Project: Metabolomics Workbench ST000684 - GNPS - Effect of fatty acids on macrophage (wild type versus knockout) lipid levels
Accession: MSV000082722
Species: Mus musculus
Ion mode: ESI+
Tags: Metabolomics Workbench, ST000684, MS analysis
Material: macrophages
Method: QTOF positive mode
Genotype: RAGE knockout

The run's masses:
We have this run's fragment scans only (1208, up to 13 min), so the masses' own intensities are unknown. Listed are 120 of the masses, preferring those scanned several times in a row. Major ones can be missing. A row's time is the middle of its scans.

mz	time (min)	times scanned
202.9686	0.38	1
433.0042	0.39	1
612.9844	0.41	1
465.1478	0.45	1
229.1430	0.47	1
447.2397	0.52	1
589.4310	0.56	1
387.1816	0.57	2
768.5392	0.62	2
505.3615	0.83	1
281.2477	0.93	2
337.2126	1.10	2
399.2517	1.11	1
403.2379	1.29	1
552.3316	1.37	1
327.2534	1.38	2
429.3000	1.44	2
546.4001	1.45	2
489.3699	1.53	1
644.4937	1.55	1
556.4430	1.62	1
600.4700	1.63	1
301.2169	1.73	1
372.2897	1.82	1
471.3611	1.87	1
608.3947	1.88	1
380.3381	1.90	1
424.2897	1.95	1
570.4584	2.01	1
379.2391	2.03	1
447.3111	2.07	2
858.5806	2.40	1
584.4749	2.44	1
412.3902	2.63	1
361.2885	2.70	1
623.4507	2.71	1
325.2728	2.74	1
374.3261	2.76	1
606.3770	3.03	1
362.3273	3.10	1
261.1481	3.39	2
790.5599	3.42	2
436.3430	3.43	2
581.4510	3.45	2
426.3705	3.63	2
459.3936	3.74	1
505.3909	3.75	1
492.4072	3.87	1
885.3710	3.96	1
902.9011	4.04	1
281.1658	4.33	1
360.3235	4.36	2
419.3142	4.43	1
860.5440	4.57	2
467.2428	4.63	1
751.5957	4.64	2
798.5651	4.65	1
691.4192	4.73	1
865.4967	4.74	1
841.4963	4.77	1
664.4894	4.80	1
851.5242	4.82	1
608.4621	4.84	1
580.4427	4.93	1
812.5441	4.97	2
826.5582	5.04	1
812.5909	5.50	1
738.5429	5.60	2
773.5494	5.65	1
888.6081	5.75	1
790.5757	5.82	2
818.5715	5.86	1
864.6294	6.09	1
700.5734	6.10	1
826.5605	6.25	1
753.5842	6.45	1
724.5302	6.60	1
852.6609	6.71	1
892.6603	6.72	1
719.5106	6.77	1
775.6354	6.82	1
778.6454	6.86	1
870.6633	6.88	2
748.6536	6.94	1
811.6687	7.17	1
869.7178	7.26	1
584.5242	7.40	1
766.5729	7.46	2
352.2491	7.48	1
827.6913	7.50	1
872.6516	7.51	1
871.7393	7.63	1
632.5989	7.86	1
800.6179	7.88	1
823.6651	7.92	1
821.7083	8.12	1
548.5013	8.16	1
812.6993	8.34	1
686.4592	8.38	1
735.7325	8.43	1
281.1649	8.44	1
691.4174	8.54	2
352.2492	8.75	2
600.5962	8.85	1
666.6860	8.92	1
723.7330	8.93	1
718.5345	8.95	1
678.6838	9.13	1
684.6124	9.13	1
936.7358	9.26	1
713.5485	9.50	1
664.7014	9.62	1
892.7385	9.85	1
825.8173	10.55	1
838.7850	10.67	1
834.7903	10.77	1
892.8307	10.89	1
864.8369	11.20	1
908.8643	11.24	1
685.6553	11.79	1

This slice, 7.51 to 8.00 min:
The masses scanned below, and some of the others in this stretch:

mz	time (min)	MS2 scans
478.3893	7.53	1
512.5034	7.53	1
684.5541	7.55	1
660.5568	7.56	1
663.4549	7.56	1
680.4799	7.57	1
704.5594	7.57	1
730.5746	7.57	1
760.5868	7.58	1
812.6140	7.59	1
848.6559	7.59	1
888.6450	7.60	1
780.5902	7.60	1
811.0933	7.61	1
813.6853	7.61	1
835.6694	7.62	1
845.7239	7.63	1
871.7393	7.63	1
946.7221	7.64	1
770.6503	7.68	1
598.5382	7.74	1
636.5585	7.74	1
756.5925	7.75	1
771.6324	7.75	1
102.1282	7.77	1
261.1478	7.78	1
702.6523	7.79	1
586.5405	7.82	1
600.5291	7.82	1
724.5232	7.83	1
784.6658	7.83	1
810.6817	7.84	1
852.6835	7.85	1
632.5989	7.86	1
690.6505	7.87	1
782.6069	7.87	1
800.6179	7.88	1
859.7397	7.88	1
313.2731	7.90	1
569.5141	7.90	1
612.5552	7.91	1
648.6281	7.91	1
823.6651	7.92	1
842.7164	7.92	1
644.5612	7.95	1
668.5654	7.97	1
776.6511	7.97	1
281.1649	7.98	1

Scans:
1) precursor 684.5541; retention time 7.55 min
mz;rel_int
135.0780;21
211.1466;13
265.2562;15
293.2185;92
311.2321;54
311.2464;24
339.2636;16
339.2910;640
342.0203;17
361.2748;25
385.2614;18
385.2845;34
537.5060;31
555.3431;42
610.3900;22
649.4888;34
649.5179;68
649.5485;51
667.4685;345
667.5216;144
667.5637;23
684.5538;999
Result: Ion C43H74NO5+, likely [M+NH4]+ of C43H70O5; structure open. (p = 0.95). Likely class: Glycerolipids.
Peak assignments: m/z 339.2910 C21H39O3+ | m/z 537.5060 C38H65O+ | m/z 649.5179 C43H69O4+ | m/z 684.5538 C43H74NO5+ precursor

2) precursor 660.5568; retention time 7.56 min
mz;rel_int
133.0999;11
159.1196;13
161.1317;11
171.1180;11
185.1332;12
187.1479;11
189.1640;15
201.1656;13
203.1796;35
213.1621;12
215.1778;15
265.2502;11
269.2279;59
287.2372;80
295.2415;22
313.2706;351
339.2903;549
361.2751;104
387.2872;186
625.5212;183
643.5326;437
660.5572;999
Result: Level 3: DG 38:5 | C41H70O5 | [M+NH4]+.
Peak assignments: m/z 203.1796 C15H23+ | m/z 269.2279 C20H29+ | m/z 287.2372 C20H31O+ | m/z 339.2903 C21H39O3+ | m/z 361.2751 C23H37O3+ | m/z 387.2872 C25H39O3+ | m/z 625.5212 C41H69O4+ | m/z 643.5326 C41H71O5+ | m/z 660.5572 C41H74NO5+ precursor

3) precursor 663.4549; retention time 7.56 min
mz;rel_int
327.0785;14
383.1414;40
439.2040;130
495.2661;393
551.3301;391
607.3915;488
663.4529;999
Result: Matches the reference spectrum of Tris(2,4-di-tert-butylphenyl)phosphate. Formula C42H63O4P, ion [M+H]+, structure C(C)(C)(C)c1cc(C(C)(C)C)ccc1OP(=O)(Oc1ccc(C(C)(C)C)cc1C(C)(C)C)Oc1ccc(C(C)(C)C)cc1C(C)(C)C. (Organic acids and derivatives > Organic phosphoric acids and derivatives).
Peak assignments: m/z 383.1414 C22H24O4P+ | m/z 439.2040 C26H32O4P+ | m/z 495.2661 C30H40O4P+ | m/z 551.3301 C34H48O4P+ | m/z 607.3915 C38H56O4P+ | m/z 663.4529 C42H64O4P+ precursor

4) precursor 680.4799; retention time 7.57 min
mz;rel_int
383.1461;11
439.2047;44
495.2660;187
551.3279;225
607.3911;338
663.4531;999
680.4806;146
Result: Appears at about the same time as scan 3, and together they fit one molecule, C42H63O4P, as [M+H]+ there and [M+NH4]+ here. [M+NH4]+ of C42H63O4P; best candidate, uncertain: Tris(2,4-di-tert-butylphenyl)phosphate, CC(C)(C)c1ccc(OP(=O)(Oc2ccc(C(C)(C)C)cc2C(C)(C)C)Oc2ccc(C(C)(C)C)cc2C(C)(C)C)c(C(C)(C)C)c1. (p = 0.50). Likely class: Organic phosphoric acids and derivatives.
Candidates for C42H63O4P [M+NH4]+, with the chance of each: Tris(2,4-di-tert-butylphenyl)phosphate, CC(C)(C)c1ccc(OP(=O)(Oc2ccc(C(C)(C)C)cc2C(C)(C)C)Oc2ccc(C(C)(C)C)cc2C(C)(C)C)c(C(C)(C)C)c1 0.50 | tris(3,5-ditert-butylphenyl) phosphate, CC(C)(C)c1cc(OP(=O)(Oc2cc(C(C)(C)C)cc(C(C)(C)C)c2)Oc2cc(C(C)(C)C)cc(C(C)(C)C)c2)cc(C(C)(C)C)c1 0.04 | not listed 0.46
Peak assignments: m/z 439.2047 C26H32O4P+ | m/z 495.2660 C30H40O4P+ | m/z 551.3279 C34H48O4P+ | m/z 607.3911 C38H56O4P+ | m/z 663.4531 C42H64O4P+ | m/z 680.4806 C42H67NO4P+ precursor

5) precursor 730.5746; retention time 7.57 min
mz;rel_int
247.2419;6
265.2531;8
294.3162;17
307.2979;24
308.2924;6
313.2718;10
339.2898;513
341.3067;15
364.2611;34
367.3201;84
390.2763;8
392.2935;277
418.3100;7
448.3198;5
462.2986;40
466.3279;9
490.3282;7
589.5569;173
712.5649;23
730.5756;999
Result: A weak lead: PE O-36:2, C41H80NO7P, [M+H]+. (p = 0.54).
Peak assignments: m/z 307.2979 C21H39O+ | m/z 339.2898 C21H39O3+ | m/z 367.3201 C23H43O3+ | m/z 462.2986 C23H45NO6P+ | m/z 589.5569 C39H73O3+ | m/z 712.5649 C41H79NO6P+ | m/z 730.5756 C41H81NO7P+ precursor

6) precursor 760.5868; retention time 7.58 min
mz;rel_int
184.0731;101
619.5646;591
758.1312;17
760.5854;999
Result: Ion formula C42H83NO8P+; adduct and structure open. (p = 0.98). Likely class: Glycerophospholipids.
Peak assignments: m/z 184.0731 C5H15NO4P+ | m/z 619.5646 C40H75O4+ | m/z 760.5854 C42H83NO8P+ precursor

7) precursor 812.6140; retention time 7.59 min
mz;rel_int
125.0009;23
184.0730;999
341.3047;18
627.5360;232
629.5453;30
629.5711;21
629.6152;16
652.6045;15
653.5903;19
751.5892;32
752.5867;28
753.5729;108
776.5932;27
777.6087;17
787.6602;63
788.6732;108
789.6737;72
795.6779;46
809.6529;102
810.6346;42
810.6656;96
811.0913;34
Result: phosphatidylcholine; PC 38:3; C46H86NO8P; [M+H]+.
Peak assignments: m/z 184.0730 C5H15NO4P+ | m/z 627.5360 C41H71O4+ | m/z 753.5729 C44H82O7P+

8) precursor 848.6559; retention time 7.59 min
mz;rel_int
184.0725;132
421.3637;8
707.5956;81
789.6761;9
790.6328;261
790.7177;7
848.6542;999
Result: Lipid: PC O-42:6 (C50H90NO7P, [M+H]+).
Peak assignments: m/z 184.0725 C5H15NO4P+ | m/z 848.6542 C50H91NO7P+ precursor

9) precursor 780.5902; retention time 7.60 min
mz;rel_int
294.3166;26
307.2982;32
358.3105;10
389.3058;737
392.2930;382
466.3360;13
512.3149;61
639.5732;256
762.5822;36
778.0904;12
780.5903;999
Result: A weak lead: PE O-40:5, C45H82NO7P, [M+H]+. (p = 0.52).
Peak assignments: m/z 307.2982 C21H39O+ | m/z 389.3058 C25H41O3+ | m/z 512.3149 C27H47NO6P+ | m/z 639.5732 C43H75O3+ | m/z 762.5822 C45H81NO6P+ | m/z 780.5903 C45H83NO7P+ precursor

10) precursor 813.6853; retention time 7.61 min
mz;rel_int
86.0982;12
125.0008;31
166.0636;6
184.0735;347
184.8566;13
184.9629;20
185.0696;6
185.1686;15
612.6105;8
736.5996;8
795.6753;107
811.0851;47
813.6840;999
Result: [M+H]+ of SM 42:2;O2, C47H93N2O6P (rule-based lipid annotation).
Peak assignments: m/z 125.0008 C2H6O4P+ | m/z 184.0735 C5H15NO4P+ | m/z 795.6753 C47H92N2O5P+ | m/z 813.6840 C47H94N2O6P+ precursor

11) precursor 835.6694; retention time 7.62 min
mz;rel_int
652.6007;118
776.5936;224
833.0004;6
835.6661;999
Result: Appears at about the same time as scan 10, and the two masses fit one molecule, C47H93N2O6P, as [M+H]+ there and [M+Na]+ here. Probably SM 42:2;O2, C47H93N2O6P, as [M+Na]+. (p = 0.78).
Peak assignments: m/z 776.5936 C44H84NNaO6P+ | m/z 835.6661 C47H93N2NaO6P+ precursor

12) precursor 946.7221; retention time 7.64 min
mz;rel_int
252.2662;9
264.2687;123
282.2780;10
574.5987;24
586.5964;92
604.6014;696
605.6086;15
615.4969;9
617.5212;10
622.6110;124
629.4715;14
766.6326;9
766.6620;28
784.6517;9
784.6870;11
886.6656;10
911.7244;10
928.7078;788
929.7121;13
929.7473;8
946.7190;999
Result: Ion C52H100NO13+, likely [M+H]+ of C52H99NO13; structure open. (p = 1.00). Likely class: Sphingolipids.
Peak assignments: m/z 264.2687 C18H34N+ | m/z 586.5964 C40H76NO+ | m/z 604.6014 C40H78NO2+ | m/z 622.6110 C40H80NO3+ | m/z 928.7078 C52H98NO12+ | m/z 946.7190 C52H100NO13+ precursor

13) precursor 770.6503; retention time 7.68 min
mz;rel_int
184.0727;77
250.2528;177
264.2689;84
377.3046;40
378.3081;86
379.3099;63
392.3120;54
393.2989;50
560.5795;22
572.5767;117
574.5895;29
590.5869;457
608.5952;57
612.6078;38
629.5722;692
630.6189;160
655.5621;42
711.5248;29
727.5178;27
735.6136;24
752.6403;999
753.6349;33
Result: Ion C45H88NO8+, likely [M+H]+ of C45H87NO8; structure open. (p = 0.93). Likely class: Sphingolipids.
Peak assignments: m/z 250.2528 C17H32N+ | m/z 264.2689 C18H34N+ | m/z 393.2989 C24H41O4+ | m/z 572.5767 C39H74NO+ | m/z 590.5869 C39H76NO2+ | m/z 608.5952 C39H78NO3+ | m/z 629.5722 C38H77O6+ | m/z 630.6189 C42H80NO2+ | m/z 655.5621 C43H75O4+ | m/z 752.6403 C45H86NO7+

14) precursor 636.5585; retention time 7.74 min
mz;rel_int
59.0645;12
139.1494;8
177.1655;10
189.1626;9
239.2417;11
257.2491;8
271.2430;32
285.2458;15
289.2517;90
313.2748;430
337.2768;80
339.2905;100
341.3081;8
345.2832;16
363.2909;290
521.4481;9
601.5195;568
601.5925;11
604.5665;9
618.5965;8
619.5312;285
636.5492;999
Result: Lipid: DG 16:0_20:3 (C39H70O5, [M+NH4]+).
Peak assignments: m/z 271.2430 C20H31+ | m/z 289.2517 C20H33O+ | m/z 313.2748 C19H37O3+ | m/z 339.2905 C21H39O3+ | m/z 363.2909 C23H39O3+ | m/z 601.5195 C39H69O4+ | m/z 619.5312 C39H71O5+ | m/z 636.5492 C39H74NO5+ precursor

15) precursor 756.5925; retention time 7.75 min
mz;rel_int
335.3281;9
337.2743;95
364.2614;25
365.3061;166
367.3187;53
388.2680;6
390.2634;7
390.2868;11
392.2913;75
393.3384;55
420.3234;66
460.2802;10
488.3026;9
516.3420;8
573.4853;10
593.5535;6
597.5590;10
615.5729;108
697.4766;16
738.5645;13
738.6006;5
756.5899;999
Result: Lipid PE O-38:3 (C43H82NO7P, [M+H]+); chains and positions are not fixed. (p = 0.95).
Peak assignments: m/z 335.3281 C23H43O+ | m/z 337.2743 C21H37O3+ | m/z 365.3061 C23H41O3+ | m/z 367.3187 C23H43O3+ | m/z 390.2634 C23H36NO4+ | m/z 392.2913 C20H43NO4P+ | m/z 420.3234 C22H47NO4P+ | m/z 460.2802 C23H43NO6P+ | m/z 516.3420 C27H51NO6P+ | m/z 573.4853 C37H65O4+ | m/z 597.5590 C41H73O2+ | m/z 615.5729 C41H75O3+ | m/z 756.5899 C43H83NO7P+ precursor

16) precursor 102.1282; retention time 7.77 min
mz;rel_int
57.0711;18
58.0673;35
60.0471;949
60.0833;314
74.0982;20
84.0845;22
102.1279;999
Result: Tentative composition C6H16N+.

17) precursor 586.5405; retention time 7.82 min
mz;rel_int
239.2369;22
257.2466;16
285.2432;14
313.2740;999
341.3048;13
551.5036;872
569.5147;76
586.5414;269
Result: DG 16:0_16:0, C35H68O5, [M+NH4]+; diacylglycerol by its class-specific fragments.
Peak assignments: m/z 313.2740 C19H37O3+ | m/z 551.5036 C35H67O4+ | m/z 569.5147 C35H69O5+ | m/z 586.5414 C35H72NO5+ precursor

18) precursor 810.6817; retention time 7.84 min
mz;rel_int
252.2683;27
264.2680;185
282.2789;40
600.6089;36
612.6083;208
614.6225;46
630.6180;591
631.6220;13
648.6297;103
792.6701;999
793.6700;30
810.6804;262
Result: A weak lead: HexCer 42:2;O2, C48H91NO8, [M+H]+. (p = 0.55).
Peak assignments: m/z 264.2680 C18H34N+ | m/z 612.6083 C42H78NO+ | m/z 614.6225 C42H80NO+ | m/z 630.6180 C42H80NO2+ | m/z 648.6297 C42H82NO3+ | m/z 792.6701 C48H90NO7+ | m/z 810.6804 C48H92NO8+ precursor

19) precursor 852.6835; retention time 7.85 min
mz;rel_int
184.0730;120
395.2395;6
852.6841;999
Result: Probably PC O-42:4, C50H94NO7P, as [M+H]+. A better scan would help confirm this. (p = 0.75).
Peak assignments: m/z 184.0730 C5H15NO4P+ | m/z 852.6841 C50H95NO7P+ precursor

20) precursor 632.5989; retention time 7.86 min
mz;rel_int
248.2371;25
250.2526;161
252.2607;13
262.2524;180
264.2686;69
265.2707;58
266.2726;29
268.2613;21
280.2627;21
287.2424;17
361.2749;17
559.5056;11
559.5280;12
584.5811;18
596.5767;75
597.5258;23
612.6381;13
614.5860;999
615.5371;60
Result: Ion C41H78NO3+, likely [M+H]+ of C41H77NO3; structure open. (p = 0.98). Likely class: Sphingolipids.
Peak assignments: m/z 250.2526 C17H32N+ | m/z 262.2524 C18H32N+ | m/z 264.2686 C18H34N+ | m/z 596.5767 C41H74NO+ | m/z 614.5860 C41H76NO2+

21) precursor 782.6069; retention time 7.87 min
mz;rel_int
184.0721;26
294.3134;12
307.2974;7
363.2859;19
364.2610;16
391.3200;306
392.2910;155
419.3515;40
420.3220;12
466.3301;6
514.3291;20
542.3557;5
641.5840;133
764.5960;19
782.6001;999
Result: Ion formula C45H85NO7P+; adduct and structure open. (p = 0.99). Likely class: Glycerophospholipids.
Peak assignments: m/z 184.0721 C5H15NO4P+ | m/z 391.3200 C25H43O3+ | m/z 392.2910 C20H43NO4P+ | m/z 419.3515 C27H47O3+ | m/z 420.3220 C22H47NO4P+ | m/z 514.3291 C27H49NO6P+ | m/z 641.5840 C43H77O3+ | m/z 764.5960 C45H83NO6P+ | m/z 782.6001 C45H85NO7P+ precursor

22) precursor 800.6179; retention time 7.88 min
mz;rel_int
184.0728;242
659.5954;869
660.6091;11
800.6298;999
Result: Ion formula C45H87NO8P+; adduct and structure open. (p = 1.00). Likely class: Glycerophospholipids.
Peak assignments: m/z 184.0728 C5H15NO4P+ | m/z 659.5954 C43H79O4+

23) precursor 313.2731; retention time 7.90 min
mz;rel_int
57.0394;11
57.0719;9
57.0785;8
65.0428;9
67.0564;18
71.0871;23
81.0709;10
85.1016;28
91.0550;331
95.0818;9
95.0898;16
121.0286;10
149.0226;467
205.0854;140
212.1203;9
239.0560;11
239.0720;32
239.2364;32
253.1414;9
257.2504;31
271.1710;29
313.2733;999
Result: Ion formula C19H37O3+; adduct and structure open. A better scan would help confirm this.

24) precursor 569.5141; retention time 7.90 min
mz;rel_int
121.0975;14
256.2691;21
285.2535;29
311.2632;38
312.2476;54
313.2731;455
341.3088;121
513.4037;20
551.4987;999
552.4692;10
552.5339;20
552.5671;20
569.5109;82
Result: Comes out with scan 17, and together they fit one molecule, C35H68O5, as [M+NH4]+ there and [M+H]+ here. That would make the ion C35H69O5+.
Peak assignments: m/z 313.2731 C19H37O3+ | m/z 551.4987 C35H67O4+ | m/z 569.5109 C35H69O5+ precursor

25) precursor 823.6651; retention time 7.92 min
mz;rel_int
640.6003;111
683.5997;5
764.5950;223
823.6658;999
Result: Ion C46H93N2NaO6P+, likely [M+Na]+ of C46H93N2O6P; structure open. (p = 0.99). Likely class: Sphingolipids.
Peak assignments: m/z 764.5950 C43H84NNaO6P+ | m/z 823.6658 C46H93N2NaO6P+ precursor

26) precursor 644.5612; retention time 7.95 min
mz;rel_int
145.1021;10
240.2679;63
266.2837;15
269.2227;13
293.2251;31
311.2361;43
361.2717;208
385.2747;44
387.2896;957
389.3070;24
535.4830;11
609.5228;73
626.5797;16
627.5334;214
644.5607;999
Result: Tentative composition C41H74NO4+.
Peak assignments: m/z 240.2679 C16H34N+ | m/z 311.2361 C22H31O+ | m/z 361.2717 C23H37O3+ | m/z 387.2896 C25H39O3+ | m/z 609.5228 C41H69O3+ | m/z 627.5334 C41H71O4+ | m/z 644.5607 C41H74NO4+ precursor

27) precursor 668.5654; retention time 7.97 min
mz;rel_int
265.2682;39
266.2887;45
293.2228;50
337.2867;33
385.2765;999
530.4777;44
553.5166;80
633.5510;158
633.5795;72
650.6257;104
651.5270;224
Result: Tentative composition C43H74NO4+. A better scan would help confirm this. (p = 0.54).
Peak assignments: m/z 385.2765 C25H37O3+ | m/z 553.5166 C35H69O4+

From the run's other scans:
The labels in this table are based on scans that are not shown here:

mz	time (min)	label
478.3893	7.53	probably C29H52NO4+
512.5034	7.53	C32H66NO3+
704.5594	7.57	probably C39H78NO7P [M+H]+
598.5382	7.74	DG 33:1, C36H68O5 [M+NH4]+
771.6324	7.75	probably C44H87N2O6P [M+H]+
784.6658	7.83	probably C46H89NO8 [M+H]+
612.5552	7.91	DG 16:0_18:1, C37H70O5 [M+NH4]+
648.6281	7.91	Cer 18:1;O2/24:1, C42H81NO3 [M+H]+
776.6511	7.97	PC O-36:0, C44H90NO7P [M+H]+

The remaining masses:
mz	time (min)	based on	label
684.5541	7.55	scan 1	probably C43H70O5 [M+NH4]+
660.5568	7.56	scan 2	DG 38:5, C41H70O5 [M+NH4]+
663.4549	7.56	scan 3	putatively Tris(2,4-di-tert-butylphenyl)phosphate, C42H63O4P [M+H]+, usually a lab contaminant
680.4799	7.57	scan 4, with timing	probably [M+NH4]+ of the molecule that gives 663.4549 (putatively Tris(2,4-di-tert-butylphenyl)phosphate), usually a lab contaminant
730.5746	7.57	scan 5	tentatively PE O-36:2, C41H80NO7P [M+H]+
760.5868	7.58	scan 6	C42H83NO8P+
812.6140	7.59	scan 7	PC 38:3, C46H86NO8P [M+H]+
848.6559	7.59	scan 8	PC O-42:6, C50H90NO7P [M+H]+
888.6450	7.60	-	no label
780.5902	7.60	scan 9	tentatively PE O-40:5, C45H82NO7P [M+H]+
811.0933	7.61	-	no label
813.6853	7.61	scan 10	SM 42:2;O2, C47H93N2O6P [M+H]+
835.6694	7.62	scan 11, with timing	probably [M+Na]+ of the molecule that gives 813.6853 (SM 42:2;O2)
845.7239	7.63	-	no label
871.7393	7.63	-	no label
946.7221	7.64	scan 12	probably C52H99NO13 [M+H]+
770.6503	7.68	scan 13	probably C45H87NO8 [M+H]+
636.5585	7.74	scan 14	DG 16:0_20:3, C39H70O5 [M+NH4]+
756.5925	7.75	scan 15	PE O-38:3, C43H82NO7P [M+H]+
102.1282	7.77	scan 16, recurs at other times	tentatively C6H16N+ (perhaps background, or a peak's tail)
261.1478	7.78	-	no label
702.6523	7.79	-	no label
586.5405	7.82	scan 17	DG 16:0_16:0, C35H68O5 [M+NH4]+
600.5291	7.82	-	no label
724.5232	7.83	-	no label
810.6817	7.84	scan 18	tentatively HexCer 42:2;O2, C48H91NO8 [M+H]+
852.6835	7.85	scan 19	likely PC O-42:4, C50H94NO7P [M+H]+
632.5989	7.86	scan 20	probably C41H77NO3 [M+H]+
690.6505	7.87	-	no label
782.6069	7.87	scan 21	C45H85NO7P+
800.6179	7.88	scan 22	C45H87NO8P+
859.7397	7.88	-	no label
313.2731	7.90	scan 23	probably C19H37O3+
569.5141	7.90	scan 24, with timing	probably [M+H]+ of the molecule that gives 586.5405 (DG 16:0_16:0)
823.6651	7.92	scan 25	probably C46H93N2O6P [M+Na]+
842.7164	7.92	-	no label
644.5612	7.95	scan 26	tentatively C41H74NO4+
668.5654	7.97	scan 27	tentatively C43H74NO4+
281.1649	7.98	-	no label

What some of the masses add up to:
- At 7.56 min, 2 masses probably come from one molecule, putatively Tris(2,4-di-tert-butylphenyl)phosphate (C42H63O4P), usually a lab contaminant: 663.4549 [M+H]+ and 680.4799 [M+NH4]+.
- At 7.61 min, 2 masses probably come from one molecule, SM 42:2;O2 (C47H93N2O6P): 813.6853 [M+H]+ and 835.6694 [M+Na]+.
- At 7.82 min, 2 masses probably come from one molecule, DG 16:0_16:0 (C35H68O5): 586.5405 [M+NH4]+ and 569.5141 [M+H]+.